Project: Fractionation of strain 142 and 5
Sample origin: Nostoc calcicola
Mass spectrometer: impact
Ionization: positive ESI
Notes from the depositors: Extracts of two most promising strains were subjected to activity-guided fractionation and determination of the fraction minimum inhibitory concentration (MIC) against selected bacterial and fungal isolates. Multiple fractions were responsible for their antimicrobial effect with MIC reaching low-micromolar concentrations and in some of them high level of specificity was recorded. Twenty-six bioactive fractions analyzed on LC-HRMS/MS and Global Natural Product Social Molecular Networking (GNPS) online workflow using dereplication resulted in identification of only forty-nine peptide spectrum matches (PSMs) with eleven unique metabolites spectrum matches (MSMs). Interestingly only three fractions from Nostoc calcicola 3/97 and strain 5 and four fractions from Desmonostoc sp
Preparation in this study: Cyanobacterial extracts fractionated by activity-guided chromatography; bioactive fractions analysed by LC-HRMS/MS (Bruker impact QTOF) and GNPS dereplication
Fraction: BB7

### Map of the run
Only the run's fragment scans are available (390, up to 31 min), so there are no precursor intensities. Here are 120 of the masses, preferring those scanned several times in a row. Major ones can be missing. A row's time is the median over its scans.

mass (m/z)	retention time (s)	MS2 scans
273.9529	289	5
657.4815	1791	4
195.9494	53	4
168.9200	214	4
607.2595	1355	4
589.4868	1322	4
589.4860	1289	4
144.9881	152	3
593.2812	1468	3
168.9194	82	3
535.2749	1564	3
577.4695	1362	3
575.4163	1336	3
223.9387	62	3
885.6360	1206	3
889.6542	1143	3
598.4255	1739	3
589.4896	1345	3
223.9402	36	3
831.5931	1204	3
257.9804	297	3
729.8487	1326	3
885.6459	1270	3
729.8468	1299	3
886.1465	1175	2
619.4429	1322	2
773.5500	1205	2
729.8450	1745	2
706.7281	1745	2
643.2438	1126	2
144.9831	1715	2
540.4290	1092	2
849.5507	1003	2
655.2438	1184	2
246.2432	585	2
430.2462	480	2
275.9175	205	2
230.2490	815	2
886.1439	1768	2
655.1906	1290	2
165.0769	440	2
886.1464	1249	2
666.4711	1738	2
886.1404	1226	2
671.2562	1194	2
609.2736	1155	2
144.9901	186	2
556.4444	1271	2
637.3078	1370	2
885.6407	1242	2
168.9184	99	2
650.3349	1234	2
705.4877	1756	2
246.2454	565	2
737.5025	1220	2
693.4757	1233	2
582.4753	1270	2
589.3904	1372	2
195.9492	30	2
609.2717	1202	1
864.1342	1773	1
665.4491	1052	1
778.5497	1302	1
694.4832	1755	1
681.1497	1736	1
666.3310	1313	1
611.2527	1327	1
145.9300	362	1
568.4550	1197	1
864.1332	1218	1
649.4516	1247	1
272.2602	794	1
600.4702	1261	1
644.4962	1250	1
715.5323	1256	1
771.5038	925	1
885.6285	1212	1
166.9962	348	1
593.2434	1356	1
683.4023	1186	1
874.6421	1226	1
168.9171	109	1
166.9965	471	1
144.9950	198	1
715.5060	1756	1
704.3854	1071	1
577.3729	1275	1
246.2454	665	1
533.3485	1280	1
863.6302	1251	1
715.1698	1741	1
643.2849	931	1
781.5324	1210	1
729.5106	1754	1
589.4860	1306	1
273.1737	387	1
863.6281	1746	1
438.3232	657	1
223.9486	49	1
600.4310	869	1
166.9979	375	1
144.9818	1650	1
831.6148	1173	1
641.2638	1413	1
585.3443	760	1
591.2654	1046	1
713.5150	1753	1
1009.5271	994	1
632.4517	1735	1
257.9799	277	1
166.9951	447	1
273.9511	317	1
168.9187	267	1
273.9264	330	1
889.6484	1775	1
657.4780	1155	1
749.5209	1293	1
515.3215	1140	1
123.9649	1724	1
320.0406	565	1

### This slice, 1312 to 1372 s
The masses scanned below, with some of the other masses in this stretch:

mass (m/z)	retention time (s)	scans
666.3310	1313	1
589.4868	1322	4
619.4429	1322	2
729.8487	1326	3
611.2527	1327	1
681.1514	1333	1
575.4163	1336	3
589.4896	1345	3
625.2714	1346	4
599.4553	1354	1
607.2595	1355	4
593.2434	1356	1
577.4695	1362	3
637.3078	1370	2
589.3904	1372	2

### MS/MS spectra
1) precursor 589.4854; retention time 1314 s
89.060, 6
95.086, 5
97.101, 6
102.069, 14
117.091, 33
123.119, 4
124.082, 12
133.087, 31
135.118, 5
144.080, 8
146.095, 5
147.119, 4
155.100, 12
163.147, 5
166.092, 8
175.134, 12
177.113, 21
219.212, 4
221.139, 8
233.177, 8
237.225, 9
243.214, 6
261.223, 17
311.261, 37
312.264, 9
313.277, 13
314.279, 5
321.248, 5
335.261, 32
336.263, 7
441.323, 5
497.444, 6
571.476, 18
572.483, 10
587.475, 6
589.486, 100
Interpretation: Ion C37H65O5+, likely [M+H]+ of C37H64O5; structure open. Estimated probability 0.99. Class: Glycerolipids.
Assigned peaks:
589.486 = C37H65O5+ precursor
571.476 = C37H63O4+ (loss of H2O)
497.444 = C34H57O2+ (loss of C3H8O3)
335.261 = C21H35O3+
321.248 = C20H33O3+
313.277 = C19H37O3+
311.261 = C19H35O3+
261.223 = C18H29O+
243.214 = C18H27+
237.225 = C16H29O+
219.212 = C16H27+
147.119 = C11H15+
135.118 = C10H15+
123.119 = C9H15+
117.091 = C6H13O2+
97.101 = C7H13+
95.086 = C7H11+

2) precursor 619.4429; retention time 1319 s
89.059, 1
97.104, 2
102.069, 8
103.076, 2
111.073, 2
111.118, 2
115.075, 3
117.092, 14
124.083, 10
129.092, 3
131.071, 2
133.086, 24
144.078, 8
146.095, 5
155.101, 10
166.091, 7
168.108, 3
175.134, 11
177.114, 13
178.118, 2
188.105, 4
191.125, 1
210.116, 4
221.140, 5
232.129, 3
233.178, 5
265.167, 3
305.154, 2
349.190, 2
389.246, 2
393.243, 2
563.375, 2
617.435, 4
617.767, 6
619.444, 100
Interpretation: Ion C31H64NaO10+, likely [M+Na]+ of C31H64O10; structure open. Estimated probability 0.92.
Assigned peaks:
619.444 = C31H64NaO10+ precursor
563.375 = C27H56NaO10+ (loss of C4H8)
349.190 = C14H30NaO8+
265.167 = C12H25O6+
131.071 = C6H11O3+
129.092 = C7H13O2+
117.092 = C6H13O2+
115.075 = C6H11O2+
111.118 = C8H15+
103.076 = C5H11O2+
97.104 = C7H13+
89.059 = C4H9O2+

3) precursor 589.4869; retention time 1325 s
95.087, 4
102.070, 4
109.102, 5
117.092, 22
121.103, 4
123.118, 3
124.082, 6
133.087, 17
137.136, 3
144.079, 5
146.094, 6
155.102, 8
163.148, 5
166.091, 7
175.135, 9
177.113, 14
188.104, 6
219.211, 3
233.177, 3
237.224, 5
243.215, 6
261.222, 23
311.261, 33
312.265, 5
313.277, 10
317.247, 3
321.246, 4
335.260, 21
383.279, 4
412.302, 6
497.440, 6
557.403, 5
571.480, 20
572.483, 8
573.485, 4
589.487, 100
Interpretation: Ion formula C37H65O5+; adduct and structure open. Estimated probability 0.99. Class: Glycerolipids.
Assigned peaks:
589.487 = C37H65O5+ precursor
571.480 = C37H63O4+ (loss of H2O)
497.440 = C34H57O2+ (loss of C3H8O3)
383.279 = C22H39O5+
335.260 = C21H35O3+
321.246 = C20H33O3+
313.277 = C19H37O3+
311.261 = C19H35O3+
261.222 = C18H29O+
243.215 = C18H27+
237.224 = C16H29O+
219.211 = C16H27+
123.118 = C9H15+
121.103 = C9H13+
117.092 = C6H13O2+
109.102 = C8H13+
95.087 = C7H11+

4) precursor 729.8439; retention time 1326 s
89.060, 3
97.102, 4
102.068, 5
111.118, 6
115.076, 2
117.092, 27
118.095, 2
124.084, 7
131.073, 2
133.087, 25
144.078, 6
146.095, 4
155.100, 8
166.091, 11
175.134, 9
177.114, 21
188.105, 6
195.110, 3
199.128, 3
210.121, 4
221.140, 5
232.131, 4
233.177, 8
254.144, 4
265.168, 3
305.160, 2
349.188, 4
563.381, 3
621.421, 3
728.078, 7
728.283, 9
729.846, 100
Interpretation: Fragments with one fitting formula: 111.118 C8H15+, 97.102 C7H13+, 89.060 C4H9O2+.

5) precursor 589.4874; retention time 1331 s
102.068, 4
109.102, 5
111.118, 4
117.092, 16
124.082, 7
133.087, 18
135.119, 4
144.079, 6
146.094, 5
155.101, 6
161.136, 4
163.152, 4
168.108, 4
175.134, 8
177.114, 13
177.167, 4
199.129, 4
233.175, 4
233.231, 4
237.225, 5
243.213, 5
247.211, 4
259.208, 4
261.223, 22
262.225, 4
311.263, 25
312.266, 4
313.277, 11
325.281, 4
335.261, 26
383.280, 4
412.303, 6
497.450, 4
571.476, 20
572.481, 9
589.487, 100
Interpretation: Ion formula C37H65O5+; adduct and structure open. Estimated probability 0.92. Class: Glycerolipids.
Assigned peaks:
589.487 = C37H65O5+ precursor
571.476 = C37H63O4+ (loss of H2O)
383.280 = C22H39O5+
335.261 = C21H35O3+
313.277 = C19H37O3+
311.263 = C19H35O3+
261.223 = C18H29O+
259.208 = C18H27O+
243.213 = C18H27+
237.225 = C16H29O+
135.119 = C10H15+
117.092 = C6H13O2+
111.118 = C8H15+
109.102 = C8H13+

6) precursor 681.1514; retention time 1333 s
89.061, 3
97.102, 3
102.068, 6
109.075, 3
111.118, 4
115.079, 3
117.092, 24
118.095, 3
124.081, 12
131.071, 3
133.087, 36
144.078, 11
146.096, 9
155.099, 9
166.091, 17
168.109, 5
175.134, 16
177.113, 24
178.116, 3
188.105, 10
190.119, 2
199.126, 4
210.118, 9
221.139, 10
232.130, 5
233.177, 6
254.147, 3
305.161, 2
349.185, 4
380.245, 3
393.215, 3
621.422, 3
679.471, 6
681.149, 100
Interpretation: Fragments with one fitting formula: 111.118 C8H15+, 97.102 C7H13+, 89.061 C4H9O2+.

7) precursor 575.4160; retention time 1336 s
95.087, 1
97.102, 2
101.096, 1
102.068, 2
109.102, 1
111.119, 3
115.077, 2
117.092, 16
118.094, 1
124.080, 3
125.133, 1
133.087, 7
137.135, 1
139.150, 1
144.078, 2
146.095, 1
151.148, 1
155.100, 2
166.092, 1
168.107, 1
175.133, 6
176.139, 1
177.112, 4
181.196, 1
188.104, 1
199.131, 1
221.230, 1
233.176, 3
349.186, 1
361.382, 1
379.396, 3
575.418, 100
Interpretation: Ion formula probably C29H60NaO9+. Another ion of the same compound would help confirm this. Estimated probability 0.62.
Assigned peaks:
575.418 = C29H60NaO9+ precursor
379.396 = C26H51O+
349.186 = C14H30NaO8+
221.230 = C16H29+
199.131 = C9H20NaO3+
181.196 = C13H25+
139.150 = C10H19+
137.135 = C10H17+
125.133 = C9H17+
117.092 = C6H13O2+
115.077 = C6H11O2+
111.119 = C8H15+
109.102 = C8H13+
101.096 = C6H13O+
97.102 = C7H13+
95.087 = C7H11+

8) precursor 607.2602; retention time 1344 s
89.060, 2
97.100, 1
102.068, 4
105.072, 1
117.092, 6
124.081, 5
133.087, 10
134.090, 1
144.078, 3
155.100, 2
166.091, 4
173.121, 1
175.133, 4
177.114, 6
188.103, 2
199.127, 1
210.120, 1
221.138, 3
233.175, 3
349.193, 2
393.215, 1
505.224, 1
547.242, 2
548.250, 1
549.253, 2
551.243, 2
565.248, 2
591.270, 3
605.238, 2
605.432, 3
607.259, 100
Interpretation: Ion formula probably C35H35N4O6+. Another ion of the same compound would help confirm this. Estimated probability 0.78.
Assigned peaks:
607.259 = C35H35N4O6+ precursor
565.248 = C33H33N4O5+ (loss of C2H2O)
549.253 = C33H33N4O4+ (loss of C2H2O2)
547.242 = C33H31N4O4+ (loss of C2H4O2)
505.224 = C31H29N4O3+ (loss of C4H6O3)
188.103 = C7H14N3O3+
117.092 = C6H13O2+
105.072 = C8H9+
102.068 = C3H8N3O+

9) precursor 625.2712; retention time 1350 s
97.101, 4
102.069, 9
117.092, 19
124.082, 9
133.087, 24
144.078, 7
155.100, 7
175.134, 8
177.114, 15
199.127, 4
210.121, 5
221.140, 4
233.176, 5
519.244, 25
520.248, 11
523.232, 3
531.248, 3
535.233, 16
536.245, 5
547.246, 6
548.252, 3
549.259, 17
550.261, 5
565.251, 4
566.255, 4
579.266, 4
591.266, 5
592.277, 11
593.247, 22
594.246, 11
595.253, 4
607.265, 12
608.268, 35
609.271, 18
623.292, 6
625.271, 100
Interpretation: Ion C35H37N4O7+, likely [M+H]+ of C35H36N4O7; structure open. Estimated probability 0.82.
Assigned peaks:
625.271 = C35H37N4O7+ precursor
607.265 = C35H35N4O6+ (loss of H2O)
593.247 = C34H33N4O6+ (loss of CH4O)
579.266 = C34H35N4O5+ (loss of CH2O2)
565.251 = C33H33N4O5+ (loss of C2H4O2)
547.246 = C31H35N2O7+ (loss of C4H2N2)
535.233 = C32H31N4O4+ (loss of C3H6O3)
523.232 = C32H31N2O5+ (loss of C3H6N2O2)
199.127 = C13H15N2+
117.092 = C6H13O2+
97.101 = C7H13+

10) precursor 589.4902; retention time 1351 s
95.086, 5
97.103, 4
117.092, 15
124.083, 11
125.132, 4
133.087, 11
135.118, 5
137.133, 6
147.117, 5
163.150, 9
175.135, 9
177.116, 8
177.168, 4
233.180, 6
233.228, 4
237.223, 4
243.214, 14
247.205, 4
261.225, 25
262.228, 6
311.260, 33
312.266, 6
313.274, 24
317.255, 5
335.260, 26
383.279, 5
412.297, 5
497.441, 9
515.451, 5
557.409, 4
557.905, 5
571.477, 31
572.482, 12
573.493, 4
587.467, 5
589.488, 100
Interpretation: Ion C37H65O5+, likely [M+H]+ of C37H64O5; structure open. Estimated probability 0.96. Class: Glycerolipids.
Assigned peaks:
589.488 = C37H65O5+ precursor
571.477 = C37H63O4+ (loss of H2O)
515.451 = C34H59O3+ (loss of C3H6O2)
497.441 = C34H57O2+ (loss of C3H8O3)
383.279 = C22H39O5+
335.260 = C21H35O3+
313.274 = C19H37O3+
311.260 = C19H35O3+
261.225 = C18H29O+
243.214 = C18H27+
237.223 = C16H29O+
233.228 = C17H29+
163.150 = C12H19+
147.117 = C11H15+
137.133 = C10H17+
135.118 = C10H15+
125.132 = C9H17+
117.092 = C6H13O2+
97.103 = C7H13+
95.086 = C7H11+

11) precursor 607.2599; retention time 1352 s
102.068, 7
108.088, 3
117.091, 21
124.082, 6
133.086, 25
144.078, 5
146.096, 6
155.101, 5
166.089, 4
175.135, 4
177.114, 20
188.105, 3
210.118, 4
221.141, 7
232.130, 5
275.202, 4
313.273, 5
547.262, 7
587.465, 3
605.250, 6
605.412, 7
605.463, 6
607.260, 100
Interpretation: Ion formula probably C35H35N4O6+. Another ion of the same compound would help confirm this. Estimated probability 0.75.
Assigned peaks:
607.260 = C35H35N4O6+ precursor
232.130 = C9H18N3O4+
188.105 = C7H14N3O3+
117.091 = C6H13O2+
102.068 = C3H8N3O+

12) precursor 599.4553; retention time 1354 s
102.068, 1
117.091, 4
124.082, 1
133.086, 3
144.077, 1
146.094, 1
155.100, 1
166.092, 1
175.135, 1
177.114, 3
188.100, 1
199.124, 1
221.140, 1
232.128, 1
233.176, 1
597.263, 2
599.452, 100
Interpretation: Tentatively CC(O)CCCCCCCCCCCCCCCCCCCCCC(O)CCOC1OC(CO)C(O)C(O)C1O or a related isomer (C32H64O8, [M+Na]+). Estimated probability 0.56. Class: Fatty Acyls. Another ion of the same compound would help confirm this.
Assigned peaks:
599.452 = C32H64NaO8+ precursor
117.091 = C6H13O2+

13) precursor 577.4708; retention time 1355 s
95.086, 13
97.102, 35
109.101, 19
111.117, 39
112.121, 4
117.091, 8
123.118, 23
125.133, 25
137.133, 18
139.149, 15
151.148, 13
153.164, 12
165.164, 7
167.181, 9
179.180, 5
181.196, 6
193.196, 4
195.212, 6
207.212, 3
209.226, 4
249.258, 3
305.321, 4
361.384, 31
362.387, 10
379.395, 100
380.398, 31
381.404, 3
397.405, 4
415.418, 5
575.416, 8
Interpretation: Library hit: C(CCCCCCCCCCCC(O)CCOC1OC(CO)C(O)C(O)C1O)CCCCCCCCCC(C)O; C32H64O8; [M+H]+. Branching and double-bond position are not determined by this spectrum. Class: Fatty Acyls.
Assigned peaks:
415.418 = C26H55O3+ (loss of C6H10O5)
397.405 = C26H53O2+ (loss of C6H12O6)
379.395 = C26H51O+ (loss of C6H14O7)
305.321 = C22H41+
249.258 = C18H33+
209.226 = C15H29+
207.212 = C15H27+
195.212 = C14H27+
193.196 = C14H25+
181.196 = C13H25+
179.180 = C13H23+
167.181 = C12H23+
165.164 = C12H21+
153.164 = C11H21+
151.148 = C11H19+
139.149 = C10H19+
137.133 = C10H17+
125.133 = C9H17+
123.118 = C9H15+
111.117 = C8H15+
109.101 = C8H13+
97.102 = C7H13+
95.086 = C7H11+

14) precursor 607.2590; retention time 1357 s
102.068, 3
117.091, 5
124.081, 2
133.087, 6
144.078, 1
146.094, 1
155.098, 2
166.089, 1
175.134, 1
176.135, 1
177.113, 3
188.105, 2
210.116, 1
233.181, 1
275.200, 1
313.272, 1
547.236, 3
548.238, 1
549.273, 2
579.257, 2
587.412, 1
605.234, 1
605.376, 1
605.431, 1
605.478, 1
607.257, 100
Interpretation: Ion formula probably C35H35N4O6+. Another ion of the same compound would help confirm this. Estimated probability 0.79.
Assigned peaks:
607.257 = C35H35N4O6+ precursor
547.236 = C33H31N4O4+ (loss of C2H4O2)
188.105 = C7H14N3O3+
146.094 = C5H12N3O2+
117.091 = C6H13O2+

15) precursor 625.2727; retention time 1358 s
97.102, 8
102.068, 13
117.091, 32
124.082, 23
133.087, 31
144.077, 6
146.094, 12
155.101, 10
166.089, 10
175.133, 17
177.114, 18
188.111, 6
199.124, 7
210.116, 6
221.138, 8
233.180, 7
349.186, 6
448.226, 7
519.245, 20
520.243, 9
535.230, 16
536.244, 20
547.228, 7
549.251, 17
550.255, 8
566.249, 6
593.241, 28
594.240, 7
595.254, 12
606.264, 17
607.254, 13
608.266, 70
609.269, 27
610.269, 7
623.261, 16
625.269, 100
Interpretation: Ion C35H37N4O7+, likely [M+H]+ of C35H36N4O7; structure open. Estimated probability 0.81.
Assigned peaks:
625.269 = C35H37N4O7+ precursor
607.254 = C35H35N4O6+ (loss of H2O)
593.241 = C34H33N4O6+ (loss of CH4O)
549.251 = C33H33N4O4+ (loss of C2H4O3)
535.230 = C33H31N2O5+ (loss of C2H6N2O2)
520.243 = C29H34N3O6+ (loss of C6H3NO)
199.124 = C13H15N2+
146.094 = C5H12N3O2+
117.091 = C6H13O2+
102.068 = C3H8N3O+
97.102 = C7H13+

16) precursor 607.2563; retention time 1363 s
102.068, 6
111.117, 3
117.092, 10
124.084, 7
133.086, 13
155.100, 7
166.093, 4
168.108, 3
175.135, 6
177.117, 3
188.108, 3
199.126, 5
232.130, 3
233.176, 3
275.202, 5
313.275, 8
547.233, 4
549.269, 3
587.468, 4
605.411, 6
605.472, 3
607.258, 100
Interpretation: Ion formula probably C35H35N4O6+. Another ion of the same compound would help confirm this. Estimated probability 0.65.
Assigned peaks:
607.258 = C35H35N4O6+ precursor
547.233 = C34H31N2O5+ (loss of CH4N2O)
232.130 = C9H18N3O4+
199.126 = C13H15N2+
188.108 = C12H14NO+
117.092 = C6H13O2+
111.117 = C8H15+
102.068 = C3H8N3O+

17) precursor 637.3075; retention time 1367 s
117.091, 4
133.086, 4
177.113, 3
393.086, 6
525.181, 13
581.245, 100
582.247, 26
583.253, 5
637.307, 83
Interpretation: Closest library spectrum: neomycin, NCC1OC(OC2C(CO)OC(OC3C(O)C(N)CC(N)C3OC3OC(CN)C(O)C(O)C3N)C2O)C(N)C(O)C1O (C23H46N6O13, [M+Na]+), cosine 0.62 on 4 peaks; too weak to name it. Formula candidates: C36H45O10+ 0.26. Neutral losses: C4H8 to 581.245.

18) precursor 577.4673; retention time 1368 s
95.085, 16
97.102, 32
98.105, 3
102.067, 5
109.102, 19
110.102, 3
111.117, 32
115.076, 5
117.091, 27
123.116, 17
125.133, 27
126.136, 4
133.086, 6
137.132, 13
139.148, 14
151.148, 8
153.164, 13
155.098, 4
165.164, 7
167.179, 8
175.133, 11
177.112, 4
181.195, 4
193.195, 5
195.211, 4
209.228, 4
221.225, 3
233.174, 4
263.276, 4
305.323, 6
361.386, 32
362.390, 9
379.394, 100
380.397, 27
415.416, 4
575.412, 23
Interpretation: C32H64O8, [M+H]+, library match (level 2). SMILES CC(O)CCCCCCCCCCCCCCCCCCCCCC(O)CCOC1OC(CO)C(O)C(O)C1O Branching and double-bond position are not determined by this spectrum. Class: Lipids and lipid-like molecules > Fatty Acyls.
Assigned peaks:
415.416 = C26H55O3+ (loss of C6H10O5)
379.394 = C26H51O+ (loss of C6H14O7)
305.323 = C22H41+
263.276 = C19H35+
209.228 = C15H29+
195.211 = C14H27+
193.195 = C14H25+
181.195 = C13H25+
167.179 = C12H23+
165.164 = C12H21+
153.164 = C11H21+
151.148 = C11H19+
139.148 = C10H19+
137.132 = C10H17+
125.133 = C9H17+
111.117 = C8H15+
109.102 = C8H13+
97.102 = C7H13+
95.085 = C7H11+

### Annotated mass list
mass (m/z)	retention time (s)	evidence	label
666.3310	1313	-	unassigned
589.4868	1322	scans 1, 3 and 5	probably C37H64O5 [M+H]+
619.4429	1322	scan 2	probably C31H64O10 [M+Na]+
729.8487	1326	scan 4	unassigned
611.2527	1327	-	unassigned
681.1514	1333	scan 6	unassigned
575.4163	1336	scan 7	tentatively C29H60NaO9+
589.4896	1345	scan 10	probably C37H64O5 [M+H]+
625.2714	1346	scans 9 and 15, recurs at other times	probably C35H36N4O7 [M+H]+ (perhaps background, or a peak's tail)
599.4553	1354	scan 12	tentatively CC(O)CCCCCCCCCCCCCCCCCCCCCC(O)CCOC1OC(CO)C(O)C(O)C1O or an isomer, C32H64O8 [M+Na]+
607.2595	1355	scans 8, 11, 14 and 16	tentatively C35H35N4O6+
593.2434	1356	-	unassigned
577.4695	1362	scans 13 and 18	putatively CC(O)CCCCCCCCCCCCCCCCCCCCCC(O)CCOC1OC(CO)C(O)C(O)C1O or an isomer, C32H64O8 [M+H]+
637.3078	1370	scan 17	unassigned
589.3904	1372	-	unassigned